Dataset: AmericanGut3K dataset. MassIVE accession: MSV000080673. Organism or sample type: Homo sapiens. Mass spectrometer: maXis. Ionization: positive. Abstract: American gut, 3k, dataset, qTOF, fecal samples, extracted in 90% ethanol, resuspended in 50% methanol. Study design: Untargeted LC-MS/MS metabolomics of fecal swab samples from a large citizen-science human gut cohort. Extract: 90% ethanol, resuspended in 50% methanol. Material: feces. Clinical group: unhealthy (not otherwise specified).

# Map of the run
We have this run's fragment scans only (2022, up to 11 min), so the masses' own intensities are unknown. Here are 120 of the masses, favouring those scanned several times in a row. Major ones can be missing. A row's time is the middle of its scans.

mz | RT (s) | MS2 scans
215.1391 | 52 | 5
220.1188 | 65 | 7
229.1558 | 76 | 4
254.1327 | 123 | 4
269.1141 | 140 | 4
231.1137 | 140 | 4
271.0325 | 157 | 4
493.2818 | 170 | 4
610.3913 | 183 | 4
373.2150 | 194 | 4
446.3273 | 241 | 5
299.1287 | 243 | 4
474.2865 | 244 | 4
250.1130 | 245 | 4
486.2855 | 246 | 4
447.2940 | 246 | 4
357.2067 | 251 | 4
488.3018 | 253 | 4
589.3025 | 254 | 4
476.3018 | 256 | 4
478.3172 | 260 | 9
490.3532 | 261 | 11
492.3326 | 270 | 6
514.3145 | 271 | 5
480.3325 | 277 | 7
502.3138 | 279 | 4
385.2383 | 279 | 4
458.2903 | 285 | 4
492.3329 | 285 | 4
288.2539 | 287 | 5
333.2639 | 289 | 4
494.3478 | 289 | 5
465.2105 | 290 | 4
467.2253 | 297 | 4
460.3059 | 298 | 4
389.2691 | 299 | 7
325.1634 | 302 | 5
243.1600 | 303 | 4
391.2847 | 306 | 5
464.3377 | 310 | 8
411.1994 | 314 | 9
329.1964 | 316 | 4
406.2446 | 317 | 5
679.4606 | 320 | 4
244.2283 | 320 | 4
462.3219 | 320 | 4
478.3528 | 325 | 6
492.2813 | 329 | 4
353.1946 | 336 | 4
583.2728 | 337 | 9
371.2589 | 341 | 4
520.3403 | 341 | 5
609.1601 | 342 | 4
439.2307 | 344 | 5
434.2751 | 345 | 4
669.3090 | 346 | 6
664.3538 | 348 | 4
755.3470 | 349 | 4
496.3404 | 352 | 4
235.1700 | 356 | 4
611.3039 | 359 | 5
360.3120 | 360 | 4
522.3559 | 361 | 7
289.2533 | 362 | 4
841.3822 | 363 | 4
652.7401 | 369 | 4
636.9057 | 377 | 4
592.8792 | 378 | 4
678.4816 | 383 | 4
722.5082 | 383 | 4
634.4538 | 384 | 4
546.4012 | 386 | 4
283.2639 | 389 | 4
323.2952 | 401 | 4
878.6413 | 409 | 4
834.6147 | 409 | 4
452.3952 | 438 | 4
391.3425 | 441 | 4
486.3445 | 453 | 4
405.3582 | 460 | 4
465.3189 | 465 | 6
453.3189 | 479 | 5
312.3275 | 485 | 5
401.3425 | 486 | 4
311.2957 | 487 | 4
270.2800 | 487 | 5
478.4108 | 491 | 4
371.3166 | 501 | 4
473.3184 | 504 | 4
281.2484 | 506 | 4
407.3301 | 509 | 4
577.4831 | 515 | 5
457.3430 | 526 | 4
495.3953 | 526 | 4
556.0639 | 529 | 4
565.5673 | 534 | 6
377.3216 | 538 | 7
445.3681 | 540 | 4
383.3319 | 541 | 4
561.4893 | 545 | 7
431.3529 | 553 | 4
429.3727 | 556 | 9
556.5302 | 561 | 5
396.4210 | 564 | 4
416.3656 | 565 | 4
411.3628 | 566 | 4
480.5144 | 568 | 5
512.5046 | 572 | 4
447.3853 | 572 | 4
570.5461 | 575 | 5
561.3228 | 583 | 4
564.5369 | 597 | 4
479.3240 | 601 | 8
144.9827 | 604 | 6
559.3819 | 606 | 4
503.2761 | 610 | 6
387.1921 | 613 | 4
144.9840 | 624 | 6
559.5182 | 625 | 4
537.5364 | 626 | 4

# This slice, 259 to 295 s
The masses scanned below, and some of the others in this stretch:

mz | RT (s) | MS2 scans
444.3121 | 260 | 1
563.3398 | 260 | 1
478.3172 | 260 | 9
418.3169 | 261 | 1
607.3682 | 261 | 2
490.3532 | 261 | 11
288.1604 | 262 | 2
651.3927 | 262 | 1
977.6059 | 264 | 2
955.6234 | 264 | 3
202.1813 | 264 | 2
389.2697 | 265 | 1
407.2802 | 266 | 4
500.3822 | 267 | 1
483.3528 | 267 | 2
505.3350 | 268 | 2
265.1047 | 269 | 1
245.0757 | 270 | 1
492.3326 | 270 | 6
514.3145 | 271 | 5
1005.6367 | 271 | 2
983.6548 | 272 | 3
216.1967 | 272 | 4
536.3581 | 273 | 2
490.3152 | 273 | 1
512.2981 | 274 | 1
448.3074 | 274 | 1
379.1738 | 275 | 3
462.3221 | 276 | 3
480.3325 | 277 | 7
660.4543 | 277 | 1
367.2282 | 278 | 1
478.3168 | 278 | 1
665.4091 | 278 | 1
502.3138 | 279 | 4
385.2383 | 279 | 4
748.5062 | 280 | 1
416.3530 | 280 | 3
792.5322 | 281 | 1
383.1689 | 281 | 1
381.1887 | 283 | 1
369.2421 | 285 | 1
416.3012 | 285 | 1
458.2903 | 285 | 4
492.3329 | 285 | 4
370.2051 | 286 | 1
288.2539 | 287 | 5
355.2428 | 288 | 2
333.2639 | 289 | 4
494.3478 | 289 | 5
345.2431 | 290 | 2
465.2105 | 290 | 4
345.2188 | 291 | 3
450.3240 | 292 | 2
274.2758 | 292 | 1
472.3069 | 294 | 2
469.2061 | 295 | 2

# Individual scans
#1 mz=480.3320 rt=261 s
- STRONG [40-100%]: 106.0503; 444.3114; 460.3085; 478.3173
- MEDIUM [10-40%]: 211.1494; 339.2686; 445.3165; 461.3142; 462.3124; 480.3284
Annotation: [M+H]+ of C27H45NO6; probably Ser-DCA, CC(CCC(=O)NC(CO)C(=O)O)C1CCC2C3CCC4CC(O)CCC4(C)C3CC(O)C12C or a near isomer. Likely class: Steroids and steroid derivatives.
Assigned peaks: 444.3114 = C27H42NO4+ | 339.2686 = C24H35O+ | 211.1494 = C16H19+ | 106.0503 = C3H8NO3+

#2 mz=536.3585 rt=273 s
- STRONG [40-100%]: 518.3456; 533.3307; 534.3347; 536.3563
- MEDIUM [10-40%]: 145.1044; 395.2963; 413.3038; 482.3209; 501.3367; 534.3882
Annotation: Unassigned.

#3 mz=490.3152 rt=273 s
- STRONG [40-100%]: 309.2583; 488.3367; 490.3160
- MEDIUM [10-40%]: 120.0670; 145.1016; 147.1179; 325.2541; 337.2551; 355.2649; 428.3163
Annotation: Ion formula C28H44NO6+; adduct and structure open.
Assigned peaks: 490.3160 = precursor | 428.3163 = C27H42NO3+ | 355.2649 = C24H35O2+ | 337.2551 = C24H33O+ | 325.2541 = C23H33O+ | 309.2583 = C23H33+ | 147.1179 = C11H15+ | 145.1016 = C11H13+ | 120.0670 = C4H10NO3+

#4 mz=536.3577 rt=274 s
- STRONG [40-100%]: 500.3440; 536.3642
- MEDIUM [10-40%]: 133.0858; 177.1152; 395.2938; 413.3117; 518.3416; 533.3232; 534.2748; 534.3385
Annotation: Ion formula probably C30H50NO7+. This spectrum alone may not be enough to confirm it.

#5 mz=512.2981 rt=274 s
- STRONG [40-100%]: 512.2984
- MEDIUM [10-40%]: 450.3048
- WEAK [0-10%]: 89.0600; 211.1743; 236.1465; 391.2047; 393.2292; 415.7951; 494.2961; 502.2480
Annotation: Ion formula C28H43NNaO6+; adduct and structure open. This ion alone may not settle the call.

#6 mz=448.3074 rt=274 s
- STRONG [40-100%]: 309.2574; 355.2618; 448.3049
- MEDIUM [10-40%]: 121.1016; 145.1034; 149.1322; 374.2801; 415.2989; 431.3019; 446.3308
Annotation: Ion formula probably C26H42NO5+. A better scan would help confirm this.

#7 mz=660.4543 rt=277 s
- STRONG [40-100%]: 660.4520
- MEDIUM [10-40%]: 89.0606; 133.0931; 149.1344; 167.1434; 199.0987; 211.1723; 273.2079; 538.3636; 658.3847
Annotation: Fragments with one fitting formula: 89.0606 C4H9O2+. Often a marker: 89.0606 (polyethylene glycol unit); isomers are possible.

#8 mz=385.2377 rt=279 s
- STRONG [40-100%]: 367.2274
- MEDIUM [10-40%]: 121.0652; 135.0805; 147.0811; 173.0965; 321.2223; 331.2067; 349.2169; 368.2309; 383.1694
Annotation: C24H33O4+; most likely C24H32O4 as [M+H]+. No structure assigned.
Candidates for C24H32O4 [M+H]+, with the chance of each: 29% CC(CCC(=O)O)C1CCC2C3CCC4=CC(=O)C=CC4(C)C3CC(=O)C12C | 7% CC12C=CC(=O)C=C1CCC1C2CCC2(C)C1C1CCC1C2(O)CCC(=O)O | 64% none of these
Assigned peaks: 367.2274 = C24H31O3+ | 349.2169 = C24H29O2+ | 331.2067 = C24H27O+ | 321.2223 = C23H29O+ | 173.0965 = C12H13O+ | 147.0811 = C10H11O+ | 135.0805 = C9H11O+ | 121.0652 = C8H9O+

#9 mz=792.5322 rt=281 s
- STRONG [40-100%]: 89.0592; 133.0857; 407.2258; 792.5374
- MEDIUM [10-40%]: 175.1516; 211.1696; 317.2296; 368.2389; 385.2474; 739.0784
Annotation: Fragments with one fitting formula: 89.0592 C4H9O2+. Often a marker: 89.0592 (polyethylene glycol unit); isomers are possible.

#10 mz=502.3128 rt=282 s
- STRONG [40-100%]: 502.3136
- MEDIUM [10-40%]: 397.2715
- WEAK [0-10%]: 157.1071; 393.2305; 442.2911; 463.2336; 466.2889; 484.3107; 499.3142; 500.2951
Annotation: This mass peaks at the same time as that of scan 1, and together they fit one molecule, C27H45NO6, as [M+H]+ there and [M+Na]+ here. So this ion is probably C27H45NNaO6+.

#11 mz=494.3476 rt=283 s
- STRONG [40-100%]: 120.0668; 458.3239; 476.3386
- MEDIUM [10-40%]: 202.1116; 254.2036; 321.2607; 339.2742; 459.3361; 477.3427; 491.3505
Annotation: C28H48NO6+; most likely C28H47NO6 as [M+H]+. No structure assigned.

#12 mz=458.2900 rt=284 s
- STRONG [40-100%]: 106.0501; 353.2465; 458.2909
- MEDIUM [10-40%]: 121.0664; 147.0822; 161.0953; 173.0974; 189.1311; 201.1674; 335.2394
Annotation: Ion formula C27H40NO5+; adduct and structure open. A better scan would help confirm this.

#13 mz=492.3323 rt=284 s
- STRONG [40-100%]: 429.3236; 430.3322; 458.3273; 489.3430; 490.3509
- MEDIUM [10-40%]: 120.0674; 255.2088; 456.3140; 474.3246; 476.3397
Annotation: Ion formula probably C28H46NO6+.

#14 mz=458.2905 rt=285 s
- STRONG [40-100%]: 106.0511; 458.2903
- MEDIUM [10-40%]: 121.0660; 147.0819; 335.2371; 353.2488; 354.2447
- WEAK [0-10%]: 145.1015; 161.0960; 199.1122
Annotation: C27H40NO5+; most likely C27H43NO7 as [M+H-2H2O]+. No structure assigned. Likely class: Steroids and steroid derivatives.
Assigned peaks: 458.2903 = precursor | 354.2447 = C23H32NO2+ | 353.2488 = C24H33O2+ | 335.2371 = C24H31O+ | 199.1122 = C14H15O+ | 161.0960 = C11H13O+ | 147.0819 = C10H11O+ | 145.1015 = C11H13+ | 121.0660 = C8H9O+ | 106.0511 = C3H8NO3+

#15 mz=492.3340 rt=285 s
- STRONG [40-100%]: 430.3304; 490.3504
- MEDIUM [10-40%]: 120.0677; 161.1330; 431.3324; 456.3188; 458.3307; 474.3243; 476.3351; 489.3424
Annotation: Ion formula C28H46NO6+; adduct and structure open. A better scan would help confirm this.

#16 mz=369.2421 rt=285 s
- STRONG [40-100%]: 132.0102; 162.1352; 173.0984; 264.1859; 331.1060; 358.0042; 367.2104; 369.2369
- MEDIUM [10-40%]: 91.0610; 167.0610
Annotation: Not annotated.

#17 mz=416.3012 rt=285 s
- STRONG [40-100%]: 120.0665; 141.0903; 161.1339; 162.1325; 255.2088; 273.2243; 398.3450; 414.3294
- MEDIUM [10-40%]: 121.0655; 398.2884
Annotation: Ion formula probably C22H42NO6+.

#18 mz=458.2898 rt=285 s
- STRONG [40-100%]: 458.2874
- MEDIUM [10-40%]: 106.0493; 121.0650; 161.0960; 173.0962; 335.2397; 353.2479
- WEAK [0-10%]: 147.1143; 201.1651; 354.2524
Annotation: Unknown.

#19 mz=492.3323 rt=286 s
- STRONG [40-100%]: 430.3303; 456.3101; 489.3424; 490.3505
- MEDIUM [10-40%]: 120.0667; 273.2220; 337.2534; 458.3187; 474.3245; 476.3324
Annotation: Ion formula probably C28H46NO6+. A better scan would help confirm this.

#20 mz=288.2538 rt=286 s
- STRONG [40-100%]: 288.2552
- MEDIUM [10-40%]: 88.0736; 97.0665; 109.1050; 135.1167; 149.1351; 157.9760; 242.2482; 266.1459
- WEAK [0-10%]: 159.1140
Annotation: Ion formula probably C16H34NO3+.

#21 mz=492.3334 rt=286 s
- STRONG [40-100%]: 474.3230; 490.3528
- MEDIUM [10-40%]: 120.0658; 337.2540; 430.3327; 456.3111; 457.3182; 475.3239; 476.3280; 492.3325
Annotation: Ion formula C28H46NO6+; adduct and structure open. Likely class: Steroids and steroid derivatives.
Assigned peaks: 492.3325 = precursor | 474.3230 = C28H44NO5+ | 457.3182 = C28H43NO4+• | 456.3111 = C28H42NO4+ | 430.3327 = C27H44NO3+ | 120.0658 = C4H10NO3+

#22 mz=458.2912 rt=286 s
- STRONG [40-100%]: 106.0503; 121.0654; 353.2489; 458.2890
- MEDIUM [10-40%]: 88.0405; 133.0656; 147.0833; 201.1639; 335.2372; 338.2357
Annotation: Fragments with one fitting formula: 106.0503 C3H8NO3+, 88.0405 C3H6NO2+.

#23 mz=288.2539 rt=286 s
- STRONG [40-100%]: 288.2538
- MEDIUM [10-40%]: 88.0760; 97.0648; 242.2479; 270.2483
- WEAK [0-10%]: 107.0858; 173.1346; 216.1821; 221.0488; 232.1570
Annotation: Ion formula C16H34NO3+; adduct and structure open.

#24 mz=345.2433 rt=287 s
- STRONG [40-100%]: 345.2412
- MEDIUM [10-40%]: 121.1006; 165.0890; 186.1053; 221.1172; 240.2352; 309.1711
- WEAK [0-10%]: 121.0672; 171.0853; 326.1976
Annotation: Unassigned.

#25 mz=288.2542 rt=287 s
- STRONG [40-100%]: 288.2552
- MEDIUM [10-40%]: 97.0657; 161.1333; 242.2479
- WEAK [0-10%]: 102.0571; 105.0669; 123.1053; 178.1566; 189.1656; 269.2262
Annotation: Ion formula probably C16H34NO3+.

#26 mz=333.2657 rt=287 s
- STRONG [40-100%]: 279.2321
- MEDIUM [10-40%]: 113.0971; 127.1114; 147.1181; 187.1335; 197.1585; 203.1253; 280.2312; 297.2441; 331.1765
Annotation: C18H37O5+; most likely C18H36O5 as [M+H]+. No structure assigned. A better scan would help confirm this.
Candidates for C18H36O5 [M+H]+, with the chance of each: 11% Isophloionolic acid, O=C(O)CCCCCCCC(O)C(O)CCCCCCCCO | 5% 9,10,13-trihydroxystearic acid, CCCCCC(O)CCC(O)C(O)CCCCCCCC(=O)O | 3% 9,10,12-trihydroxyoctadecanoic acid, CCCCCCC(O)CC(O)C(O)CCCCCCCC(=O)O | 81% none of these
Assigned peaks: 297.2441 = C18H33O3+ | 279.2321 = C18H31O2+ | 187.1335 = C10H19O3+ | 147.1181 = C11H15+ | 127.1114 = C8H15O+ | 113.0971 = C7H13O+

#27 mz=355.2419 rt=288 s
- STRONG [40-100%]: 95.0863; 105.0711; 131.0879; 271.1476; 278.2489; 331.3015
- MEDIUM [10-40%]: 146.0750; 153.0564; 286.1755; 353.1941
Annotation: Fragments with one fitting formula: 153.0564 C8H9O3+, 105.0711 C8H9+, 95.0863 C7H11+.

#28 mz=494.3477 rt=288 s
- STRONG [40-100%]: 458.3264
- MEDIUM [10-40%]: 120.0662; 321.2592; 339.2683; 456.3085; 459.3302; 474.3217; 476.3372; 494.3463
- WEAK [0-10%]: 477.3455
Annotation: Tentatively Thr-DCA, CC(O)C(NC(=O)CCC(C)C1CCC2C3CCC4CC(O)CCC4(C)C3CC(O)C12C)C(=O)O or a related isomer (C28H47NO6, [M+H]+). Likely class: Steroids and steroid derivatives.
Assigned peaks: 476.3372 = C28H46NO5+ | 458.3264 = C28H44NO4+ | 120.0662 = C4H10NO3+

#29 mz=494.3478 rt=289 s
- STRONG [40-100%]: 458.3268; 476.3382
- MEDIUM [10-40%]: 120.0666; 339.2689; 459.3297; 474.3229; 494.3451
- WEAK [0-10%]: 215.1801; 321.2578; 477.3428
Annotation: Tentatively Thr-DCA, CC(O)C(NC(=O)CCC(C)C1CCC2C3CCC4CC(O)CCC4(C)C3CC(O)C12C)C(=O)O or a related isomer (C28H47NO6, [M+H]+). Likely class: Steroids and steroid derivatives.
Assigned peaks: 476.3382 = C28H46NO5+ | 458.3268 = C28H44NO4+ | 215.1801 = C16H23+ | 120.0666 = C4H10NO3+

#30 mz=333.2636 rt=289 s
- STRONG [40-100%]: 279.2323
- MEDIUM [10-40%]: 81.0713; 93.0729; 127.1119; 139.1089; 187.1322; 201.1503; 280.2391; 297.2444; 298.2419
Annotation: C18H37O5+; most likely C18H36O5 as [M+H]+. No structure assigned. Likely class: Fatty Acyls.
Assigned peaks: 297.2444 = C18H33O3+ | 279.2323 = C18H31O2+ | 201.1503 = C11H21O3+ | 127.1119 = C8H15O+ | 81.0713 = C6H9+

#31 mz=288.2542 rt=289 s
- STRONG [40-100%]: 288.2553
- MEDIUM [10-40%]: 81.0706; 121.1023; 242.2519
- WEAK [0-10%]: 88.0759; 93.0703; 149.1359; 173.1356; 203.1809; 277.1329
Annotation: Ion formula probably C16H34NO3+.

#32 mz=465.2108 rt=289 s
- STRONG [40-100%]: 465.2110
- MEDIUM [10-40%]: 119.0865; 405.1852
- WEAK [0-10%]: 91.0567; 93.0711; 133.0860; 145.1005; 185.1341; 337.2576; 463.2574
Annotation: Ion formula probably C22H34NaO9+. A better scan would help confirm this.

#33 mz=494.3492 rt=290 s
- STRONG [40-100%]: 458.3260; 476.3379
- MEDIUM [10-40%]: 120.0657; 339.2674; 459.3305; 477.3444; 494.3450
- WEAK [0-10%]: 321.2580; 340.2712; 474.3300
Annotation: Tentatively Thr-DCA, CC(O)C(NC(=O)CCC(C)C1CCC2C3CCC4CC(O)CCC4(C)C3CC(O)C12C)C(=O)O or a related isomer (C28H47NO6, [M+H]+). Likely class: Steroids and steroid derivatives.
Assigned peaks: 494.3450 = precursor | 477.3444 = C28H47NO5+• | 476.3379 = C28H46NO5+ | 458.3260 = C28H44NO4+ | 120.0657 = C4H10NO3+

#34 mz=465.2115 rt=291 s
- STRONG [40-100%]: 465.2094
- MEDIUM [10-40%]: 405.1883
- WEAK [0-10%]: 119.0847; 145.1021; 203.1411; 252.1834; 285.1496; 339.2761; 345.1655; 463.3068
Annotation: Ion formula probably C22H34NaO9+. A better scan would help confirm this.

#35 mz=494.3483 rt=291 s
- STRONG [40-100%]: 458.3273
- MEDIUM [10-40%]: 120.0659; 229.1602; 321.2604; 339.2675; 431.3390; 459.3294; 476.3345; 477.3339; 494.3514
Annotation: Tentatively Thr-DCA, CC(O)C(NC(=O)CCC(C)C1CCC2C3CCC4CC(O)CCC4(C)C3CC(O)C12C)C(=O)O or a related isomer (C28H47NO6, [M+H]+). Likely class: Steroids and steroid derivatives.
Assigned peaks: 494.3514 = precursor | 458.3273 = C28H44NO4+ | 229.1602 = C16H21O+ | 120.0659 = C4H10NO3+

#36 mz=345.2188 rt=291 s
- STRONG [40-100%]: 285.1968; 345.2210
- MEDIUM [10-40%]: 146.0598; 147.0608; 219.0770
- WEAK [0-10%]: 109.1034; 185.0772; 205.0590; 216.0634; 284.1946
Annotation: Ion formula probably C20H29N2O3+. A better scan would help confirm this.

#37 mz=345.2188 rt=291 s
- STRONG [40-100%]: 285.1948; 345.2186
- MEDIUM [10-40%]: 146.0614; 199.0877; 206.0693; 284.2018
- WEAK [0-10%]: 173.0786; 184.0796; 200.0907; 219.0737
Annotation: Ion formula probably C20H29N2O3+. A better scan would help confirm this.

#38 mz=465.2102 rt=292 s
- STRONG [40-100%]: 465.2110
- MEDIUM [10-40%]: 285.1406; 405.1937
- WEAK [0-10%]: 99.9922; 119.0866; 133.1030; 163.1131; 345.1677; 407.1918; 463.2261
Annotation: Ion formula probably C22H34NaO9+. A better scan would help confirm this.

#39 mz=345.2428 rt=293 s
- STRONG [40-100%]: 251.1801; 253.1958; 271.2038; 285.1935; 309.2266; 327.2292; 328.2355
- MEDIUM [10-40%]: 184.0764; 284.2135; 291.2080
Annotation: Unknown.

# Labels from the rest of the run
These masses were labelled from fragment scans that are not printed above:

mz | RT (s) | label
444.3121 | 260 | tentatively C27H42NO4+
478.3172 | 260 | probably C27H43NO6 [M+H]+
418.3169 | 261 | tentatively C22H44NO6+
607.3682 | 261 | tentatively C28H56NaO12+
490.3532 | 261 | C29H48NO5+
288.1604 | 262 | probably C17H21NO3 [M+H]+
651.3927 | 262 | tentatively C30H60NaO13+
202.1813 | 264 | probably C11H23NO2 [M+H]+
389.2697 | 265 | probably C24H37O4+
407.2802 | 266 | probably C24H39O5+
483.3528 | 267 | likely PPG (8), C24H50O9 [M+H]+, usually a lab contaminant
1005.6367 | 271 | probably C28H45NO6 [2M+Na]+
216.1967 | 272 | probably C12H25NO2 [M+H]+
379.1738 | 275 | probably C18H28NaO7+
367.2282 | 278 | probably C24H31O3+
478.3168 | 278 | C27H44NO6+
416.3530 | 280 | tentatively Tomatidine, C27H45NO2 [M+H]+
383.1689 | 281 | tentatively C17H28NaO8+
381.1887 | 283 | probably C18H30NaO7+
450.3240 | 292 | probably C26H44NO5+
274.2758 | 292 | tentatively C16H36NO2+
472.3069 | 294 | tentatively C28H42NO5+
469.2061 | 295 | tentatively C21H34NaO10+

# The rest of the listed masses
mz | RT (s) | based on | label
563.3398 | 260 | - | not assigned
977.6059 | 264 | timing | probably [2M+Na]+ of the molecule that gives 478.3172 (C27H43NO6)
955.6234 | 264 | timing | probably [2M+H]+ of the molecule that gives 478.3172 (C27H43NO6)
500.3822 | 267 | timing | probably [M+NH4]+ of the molecule that gives 483.3528 (likely PPG (8)), usually a lab contaminant
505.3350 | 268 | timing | probably [M+Na]+ of the molecule that gives 483.3528 (likely PPG (8)), usually a lab contaminant
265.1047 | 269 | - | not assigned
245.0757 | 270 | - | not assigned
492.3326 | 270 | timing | probably [M+H]+ of the molecule that gives 1005.6367 (C28H45NO6)
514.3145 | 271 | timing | probably [M+Na]+ of the molecule that gives 1005.6367 (C28H45NO6)
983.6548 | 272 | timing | probably [2M+H]+ of the molecule that gives 1005.6367 (C28H45NO6)
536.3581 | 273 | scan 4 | tentatively C30H50NO7+
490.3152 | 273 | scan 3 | C28H44NO6+
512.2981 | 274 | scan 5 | probably C28H43NNaO6+
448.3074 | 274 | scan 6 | tentatively C26H42NO5+
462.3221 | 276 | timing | probably [M+H-H2O]+ of the molecule that gives 480.3325 (likely Ser-DCA or an isomer)
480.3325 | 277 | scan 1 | likely Ser-DCA or an isomer, C27H45NO6 [M+H]+
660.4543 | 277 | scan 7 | not assigned
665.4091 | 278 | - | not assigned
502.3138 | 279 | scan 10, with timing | probably [M+Na]+ of the molecule that gives 480.3325 (likely Ser-DCA or an isomer)
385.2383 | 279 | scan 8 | probably C24H32O4 [M+H]+
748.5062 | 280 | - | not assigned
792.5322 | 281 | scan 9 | not assigned
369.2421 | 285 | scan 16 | not assigned
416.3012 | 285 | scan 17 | tentatively C22H42NO6+
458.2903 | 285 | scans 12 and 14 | probably C27H43NO7 [M+H-2H2O]+
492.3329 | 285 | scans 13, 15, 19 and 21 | tentatively C28H46NO6+
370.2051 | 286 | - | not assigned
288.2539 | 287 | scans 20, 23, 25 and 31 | tentatively C16H34NO3+
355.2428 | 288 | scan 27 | not assigned
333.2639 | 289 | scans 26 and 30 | probably C18H36O5 [M+H]+
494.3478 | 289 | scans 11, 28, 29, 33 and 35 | tentatively Thr-DCA or an isomer, C28H47NO6 [M+H]+
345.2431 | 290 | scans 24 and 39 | not assigned
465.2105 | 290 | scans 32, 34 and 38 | tentatively C22H34NaO9+
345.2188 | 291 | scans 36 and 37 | tentatively C20H29N2O3+

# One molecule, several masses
- At 260 s, 3 masses probably come from one molecule, C27H43NO6: 478.3172 [M+H]+, 955.6234 [2M+H]+ and 977.6059 [2M+Na]+.
- At 267 s, 3 masses probably come from one molecule, likely PPG (8) (C24H50O9), usually a lab contaminant: 483.3528 [M+H]+, 505.3350 [M+Na]+ and 500.3822 [M+NH4]+.
- At 271 s, 4 masses probably come from one molecule, C28H45NO6: 1005.6367 [2M+Na]+, 492.3326 [M+H]+, 514.3145 [M+Na]+ and 983.6548 [2M+H]+.
- At 277 s, 3 masses probably come from one molecule, likely Ser-DCA or an isomer (C27H45NO6): 480.3325 [M+H]+, 502.3138 [M+Na]+ and 462.3221 [M+H-H2O]+.